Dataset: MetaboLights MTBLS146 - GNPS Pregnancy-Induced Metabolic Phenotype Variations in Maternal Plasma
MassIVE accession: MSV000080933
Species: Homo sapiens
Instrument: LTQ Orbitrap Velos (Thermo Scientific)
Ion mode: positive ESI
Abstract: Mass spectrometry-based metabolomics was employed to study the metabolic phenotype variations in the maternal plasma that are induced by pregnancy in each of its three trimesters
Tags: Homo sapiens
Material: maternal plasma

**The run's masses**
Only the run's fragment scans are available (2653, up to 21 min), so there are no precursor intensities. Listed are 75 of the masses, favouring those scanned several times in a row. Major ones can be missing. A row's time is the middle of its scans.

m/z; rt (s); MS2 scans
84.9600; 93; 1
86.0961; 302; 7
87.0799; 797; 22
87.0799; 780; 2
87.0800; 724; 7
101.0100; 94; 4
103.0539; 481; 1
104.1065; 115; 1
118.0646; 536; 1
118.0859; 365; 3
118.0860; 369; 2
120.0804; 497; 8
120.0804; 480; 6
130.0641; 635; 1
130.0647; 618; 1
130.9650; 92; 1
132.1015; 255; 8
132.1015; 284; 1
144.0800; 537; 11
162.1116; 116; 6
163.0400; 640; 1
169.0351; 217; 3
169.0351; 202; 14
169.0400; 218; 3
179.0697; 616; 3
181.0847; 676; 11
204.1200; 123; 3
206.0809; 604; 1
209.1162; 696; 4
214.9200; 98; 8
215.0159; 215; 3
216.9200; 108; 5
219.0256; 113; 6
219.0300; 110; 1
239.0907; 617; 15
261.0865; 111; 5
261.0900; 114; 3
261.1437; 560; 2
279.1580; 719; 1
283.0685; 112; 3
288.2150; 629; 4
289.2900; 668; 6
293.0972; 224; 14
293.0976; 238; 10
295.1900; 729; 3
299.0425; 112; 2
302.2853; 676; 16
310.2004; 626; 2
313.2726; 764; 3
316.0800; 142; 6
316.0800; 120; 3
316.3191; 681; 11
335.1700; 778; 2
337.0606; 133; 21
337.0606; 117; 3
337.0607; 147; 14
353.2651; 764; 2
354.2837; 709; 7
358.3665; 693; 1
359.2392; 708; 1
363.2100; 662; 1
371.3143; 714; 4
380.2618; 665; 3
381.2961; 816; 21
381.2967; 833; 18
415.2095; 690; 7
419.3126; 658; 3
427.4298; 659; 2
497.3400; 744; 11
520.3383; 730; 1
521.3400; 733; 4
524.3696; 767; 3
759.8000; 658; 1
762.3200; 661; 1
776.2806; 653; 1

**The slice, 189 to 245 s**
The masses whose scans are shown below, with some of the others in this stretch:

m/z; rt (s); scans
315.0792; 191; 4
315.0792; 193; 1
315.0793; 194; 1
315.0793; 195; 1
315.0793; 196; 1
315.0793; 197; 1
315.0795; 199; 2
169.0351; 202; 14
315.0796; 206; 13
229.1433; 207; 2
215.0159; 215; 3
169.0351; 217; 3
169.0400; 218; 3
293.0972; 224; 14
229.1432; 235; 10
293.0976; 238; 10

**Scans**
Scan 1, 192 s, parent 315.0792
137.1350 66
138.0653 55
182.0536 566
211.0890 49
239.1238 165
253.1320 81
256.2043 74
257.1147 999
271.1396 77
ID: Ion formula probably C10H16N2NaO8+. A better scan would help confirm this. Some main peaks are unassigned, so the spectrum may be mixed.

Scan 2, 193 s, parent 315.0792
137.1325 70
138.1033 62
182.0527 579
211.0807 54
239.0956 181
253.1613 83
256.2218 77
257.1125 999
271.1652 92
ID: Composition C10H16N2NaO8+; not identified further. A better scan would help confirm this. Some main peaks are unassigned, so the spectrum may be mixed.

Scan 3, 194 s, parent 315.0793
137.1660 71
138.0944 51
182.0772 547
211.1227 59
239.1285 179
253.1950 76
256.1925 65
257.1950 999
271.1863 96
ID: Composition C10H16N2NaO8+; not identified further. A better scan would help confirm this. Some main peaks are unassigned, so the spectrum may be mixed.

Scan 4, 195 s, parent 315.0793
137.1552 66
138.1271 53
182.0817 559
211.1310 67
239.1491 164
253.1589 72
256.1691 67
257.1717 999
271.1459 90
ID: Composition C10H16N2NaO8+; not identified further. A better scan would help confirm this. Some main peaks are unassigned, so the spectrum may be mixed.

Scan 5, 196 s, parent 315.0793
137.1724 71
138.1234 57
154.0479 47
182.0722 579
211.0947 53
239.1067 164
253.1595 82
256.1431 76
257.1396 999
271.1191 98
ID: Composition C10H16N2NaO8+; not identified further. A better scan would help confirm this. Some main peaks are unassigned, so the spectrum may be mixed.

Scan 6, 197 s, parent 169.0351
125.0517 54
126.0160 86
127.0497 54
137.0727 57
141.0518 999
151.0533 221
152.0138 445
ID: Composition C5H5N4O3+; not identified further. A better scan would help confirm this. Some main peaks are unassigned, so the spectrum may be mixed.

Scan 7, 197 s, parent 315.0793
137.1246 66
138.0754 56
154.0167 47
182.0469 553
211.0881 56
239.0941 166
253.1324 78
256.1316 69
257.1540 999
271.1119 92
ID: Composition C10H16N2NaO8+; not identified further. A better scan would help confirm this. Some main peaks are unassigned, so the spectrum may be mixed.

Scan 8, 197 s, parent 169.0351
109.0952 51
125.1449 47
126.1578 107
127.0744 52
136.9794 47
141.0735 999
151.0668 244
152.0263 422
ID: Composition C5H5N4O3+; not identified further. A better scan would help confirm this. Some main peaks are unassigned, so the spectrum may be mixed.

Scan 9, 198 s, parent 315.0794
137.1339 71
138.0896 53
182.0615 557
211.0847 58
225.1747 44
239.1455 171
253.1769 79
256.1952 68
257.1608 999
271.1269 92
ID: Composition C10H16N2NaO8+; not identified further. A better scan would help confirm this. Some main peaks are unassigned, so the spectrum may be mixed.

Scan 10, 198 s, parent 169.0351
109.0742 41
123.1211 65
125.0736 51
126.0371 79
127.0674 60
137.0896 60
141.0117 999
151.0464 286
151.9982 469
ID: Composition C5H5N4O3+; not identified further. A better scan would help confirm this. Some main peaks are unassigned, so the spectrum may be mixed.

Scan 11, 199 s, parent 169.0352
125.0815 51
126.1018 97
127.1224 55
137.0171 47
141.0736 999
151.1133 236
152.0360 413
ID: Composition C5H5N4O3+; not identified further. A better scan would help confirm this. Some main peaks are unassigned, so the spectrum may be mixed.

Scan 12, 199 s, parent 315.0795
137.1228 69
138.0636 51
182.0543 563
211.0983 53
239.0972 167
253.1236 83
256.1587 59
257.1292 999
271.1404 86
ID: Composition C10H16N2NaO8+; not identified further. A better scan would help confirm this. Some main peaks are unassigned, so the spectrum may be mixed.

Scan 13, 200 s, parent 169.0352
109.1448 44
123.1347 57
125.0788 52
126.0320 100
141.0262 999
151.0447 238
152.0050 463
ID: Composition C5H5N4O3+; not identified further. A better scan would help confirm this. Some main peaks are unassigned, so the spectrum may be mixed.

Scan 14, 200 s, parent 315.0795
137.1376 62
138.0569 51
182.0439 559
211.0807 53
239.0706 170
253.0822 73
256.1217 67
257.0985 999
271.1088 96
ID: Composition C10H16N2NaO8+; not identified further. A better scan would help confirm this. Some main peaks are unassigned, so the spectrum may be mixed.

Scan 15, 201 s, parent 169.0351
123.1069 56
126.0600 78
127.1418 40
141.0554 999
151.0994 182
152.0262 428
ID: Composition C5H5N4O3+; not identified further. A better scan would help confirm this. Some main peaks are unassigned, so the spectrum may be mixed.

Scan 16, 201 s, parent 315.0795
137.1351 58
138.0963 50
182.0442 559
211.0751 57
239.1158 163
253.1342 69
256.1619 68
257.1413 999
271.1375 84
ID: Composition C10H16N2NaO8+; not identified further. A better scan would help confirm this. Some main peaks are unassigned, so the spectrum may be mixed.

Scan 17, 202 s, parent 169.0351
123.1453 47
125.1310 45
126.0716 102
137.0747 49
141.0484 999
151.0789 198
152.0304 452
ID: Ion formula probably C5H5N4O3+. A better scan would help confirm this. Some main peaks are unassigned, so the spectrum may be mixed.

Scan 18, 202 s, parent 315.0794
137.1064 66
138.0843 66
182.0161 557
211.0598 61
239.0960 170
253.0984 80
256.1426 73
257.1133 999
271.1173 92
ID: Ion formula probably C10H16N2NaO8+. A better scan would help confirm this. Some main peaks are unassigned, so the spectrum may be mixed.

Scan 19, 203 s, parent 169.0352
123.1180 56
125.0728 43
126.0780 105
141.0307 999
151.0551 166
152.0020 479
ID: Ion formula probably C5H5N4O3+. A better scan would help confirm this.

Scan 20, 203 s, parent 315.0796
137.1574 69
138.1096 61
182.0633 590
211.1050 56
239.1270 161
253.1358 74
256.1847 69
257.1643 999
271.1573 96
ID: Ion formula probably C10H16N2NaO8+. A better scan would help confirm this. Some main peaks are unassigned, so the spectrum may be mixed.

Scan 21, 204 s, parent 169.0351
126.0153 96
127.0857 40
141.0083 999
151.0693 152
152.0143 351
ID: Composition C5H5N4O3+; not identified further. A better scan would help confirm this. Some main peaks are unassigned, so the spectrum may be mixed.

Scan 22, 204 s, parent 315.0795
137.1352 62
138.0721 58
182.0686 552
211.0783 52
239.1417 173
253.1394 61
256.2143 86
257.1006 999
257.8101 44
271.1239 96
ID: Ion formula probably C10H16N2NaO8+. A better scan would help confirm this. Some main peaks are unassigned, so the spectrum may be mixed.

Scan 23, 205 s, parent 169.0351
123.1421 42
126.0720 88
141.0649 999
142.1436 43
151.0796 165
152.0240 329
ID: Ion formula probably C5H5N4O3+. A better scan would help confirm this. Some main peaks are unassigned, so the spectrum may be mixed.

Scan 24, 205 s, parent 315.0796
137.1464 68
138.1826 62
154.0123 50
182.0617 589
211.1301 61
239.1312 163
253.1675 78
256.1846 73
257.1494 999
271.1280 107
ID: Ion formula probably C10H16N2NaO8+. A better scan would help confirm this. Some main peaks are unassigned, so the spectrum may be mixed.

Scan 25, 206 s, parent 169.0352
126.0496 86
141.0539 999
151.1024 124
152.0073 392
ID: Composition C5H5N4O3+; not identified further. A better scan would help confirm this. Some main peaks are unassigned, so the spectrum may be mixed.

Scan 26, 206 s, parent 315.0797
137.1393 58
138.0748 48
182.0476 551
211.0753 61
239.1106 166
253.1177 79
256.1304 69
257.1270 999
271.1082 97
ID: Ion formula probably C10H16N2NaO8+. A better scan would help confirm this. Some main peaks are unassigned, so the spectrum may be mixed.

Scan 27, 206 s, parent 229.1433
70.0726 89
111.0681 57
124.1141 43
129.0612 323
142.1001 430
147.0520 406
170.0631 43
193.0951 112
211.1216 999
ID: Ion formula probably C12H21O4+. A better scan would help confirm this. Some main peaks are unassigned, so the spectrum may be mixed.

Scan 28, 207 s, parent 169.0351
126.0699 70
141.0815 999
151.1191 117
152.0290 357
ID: Composition C5H5N4O3+; not identified further. A better scan would help confirm this. Some main peaks are unassigned, so the spectrum may be mixed.

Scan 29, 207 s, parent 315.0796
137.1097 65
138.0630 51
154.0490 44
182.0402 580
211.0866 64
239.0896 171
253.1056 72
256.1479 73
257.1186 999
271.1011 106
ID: Ion formula probably C10H16N2NaO8+. A better scan would help confirm this. Some main peaks are unassigned, so the spectrum may be mixed.

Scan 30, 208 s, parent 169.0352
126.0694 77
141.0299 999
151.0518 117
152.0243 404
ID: Composition C5H5N4O3+; not identified further. A better scan would help confirm this.

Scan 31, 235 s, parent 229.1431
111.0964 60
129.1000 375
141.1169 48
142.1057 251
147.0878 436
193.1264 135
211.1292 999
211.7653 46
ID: Ion formula probably C12H21O4+. A better scan would help confirm this. Some main peaks are unassigned, so the spectrum may be mixed.

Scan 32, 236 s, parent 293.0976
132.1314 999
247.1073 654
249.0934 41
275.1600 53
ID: Reads as metal adduct ion. A better scan would help confirm this. (p = 0.79)

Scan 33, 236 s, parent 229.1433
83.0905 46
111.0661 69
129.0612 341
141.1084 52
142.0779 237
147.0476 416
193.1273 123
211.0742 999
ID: Ion formula probably C12H21O4+. A better scan would help confirm this. Some main peaks are unassigned, so the spectrum may be mixed.

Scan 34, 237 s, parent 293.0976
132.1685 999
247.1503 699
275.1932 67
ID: Reads as metal adduct ion. A better scan would help confirm this. (p = 0.79)

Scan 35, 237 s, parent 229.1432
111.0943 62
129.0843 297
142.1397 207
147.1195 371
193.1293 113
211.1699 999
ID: Ion formula probably C12H21O4+. A better scan would help confirm this. Some main peaks are unassigned, so the spectrum may be mixed.

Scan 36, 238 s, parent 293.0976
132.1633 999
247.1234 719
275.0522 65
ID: Ion formula probably C10H17N2O8+. Another ion of the same compound would help confirm this. Some main peaks are unassigned, so the spectrum may be mixed.

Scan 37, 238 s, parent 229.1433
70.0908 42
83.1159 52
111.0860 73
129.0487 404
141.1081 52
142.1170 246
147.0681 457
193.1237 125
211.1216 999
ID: Composition C12H21O4+; not identified further. A better scan would help confirm this. Some main peaks are unassigned, so the spectrum may be mixed.

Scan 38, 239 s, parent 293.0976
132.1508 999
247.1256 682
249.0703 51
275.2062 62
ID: Ion formula probably C10H17N2O8+. Another ion of the same compound would help confirm this. Some main peaks are unassigned, so the spectrum may be mixed.

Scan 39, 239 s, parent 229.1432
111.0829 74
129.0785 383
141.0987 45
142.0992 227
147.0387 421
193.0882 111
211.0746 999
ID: Composition C12H21O4+; not identified further. A better scan would help confirm this. Some main peaks are unassigned, so the spectrum may be mixed.

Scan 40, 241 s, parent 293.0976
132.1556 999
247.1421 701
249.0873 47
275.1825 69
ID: Ion formula probably C10H17N2O8+. Another ion of the same compound would help confirm this. Some main peaks are unassigned, so the spectrum may be mixed.

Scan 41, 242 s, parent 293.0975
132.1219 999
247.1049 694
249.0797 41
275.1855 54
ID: Ion formula probably C10H17N2O8+. Another ion of the same compound would help confirm this. Some main peaks are unassigned, so the spectrum may be mixed.

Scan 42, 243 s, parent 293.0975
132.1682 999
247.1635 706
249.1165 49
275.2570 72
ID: Ion formula probably C10H17N2O8+. Another ion of the same compound would help confirm this. Some main peaks are unassigned, so the spectrum may be mixed.

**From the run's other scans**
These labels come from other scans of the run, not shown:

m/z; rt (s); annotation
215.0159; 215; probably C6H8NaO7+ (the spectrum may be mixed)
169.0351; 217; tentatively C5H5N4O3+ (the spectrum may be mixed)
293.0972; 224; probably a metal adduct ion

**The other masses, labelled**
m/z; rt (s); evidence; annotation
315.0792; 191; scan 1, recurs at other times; tentatively C10H16N2NaO8+ (the spectrum may be mixed) (perhaps background, or a peak's tail)
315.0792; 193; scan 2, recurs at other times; probably C10H16N2NaO8+ (the spectrum may be mixed) (perhaps background, or a peak's tail)
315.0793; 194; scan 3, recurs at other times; probably C10H16N2NaO8+ (the spectrum may be mixed) (perhaps background, or a peak's tail)
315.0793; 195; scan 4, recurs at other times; probably C10H16N2NaO8+ (the spectrum may be mixed) (perhaps background, or a peak's tail)
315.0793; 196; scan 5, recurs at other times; probably C10H16N2NaO8+ (the spectrum may be mixed) (perhaps background, or a peak's tail)
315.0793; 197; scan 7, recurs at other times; probably C10H16N2NaO8+ (the spectrum may be mixed) (perhaps background, or a peak's tail)
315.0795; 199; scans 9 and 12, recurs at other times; probably C10H16N2NaO8+ (the spectrum may be mixed) (perhaps background, or a peak's tail)
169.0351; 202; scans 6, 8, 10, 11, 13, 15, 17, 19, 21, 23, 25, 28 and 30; probably C5H5N4O3+ (the spectrum may be mixed)
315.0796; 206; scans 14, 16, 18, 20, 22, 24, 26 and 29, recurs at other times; probably C10H16N2NaO8+ (the spectrum may be mixed) (perhaps background, or a peak's tail)
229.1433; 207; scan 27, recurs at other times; tentatively C12H21O4+ (the spectrum may be mixed) (perhaps background, or a peak's tail)
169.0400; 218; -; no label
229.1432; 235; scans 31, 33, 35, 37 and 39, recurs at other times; tentatively C12H21O4+ (the spectrum may be mixed) (perhaps background, or a peak's tail)
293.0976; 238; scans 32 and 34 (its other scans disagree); probably a metal adduct ion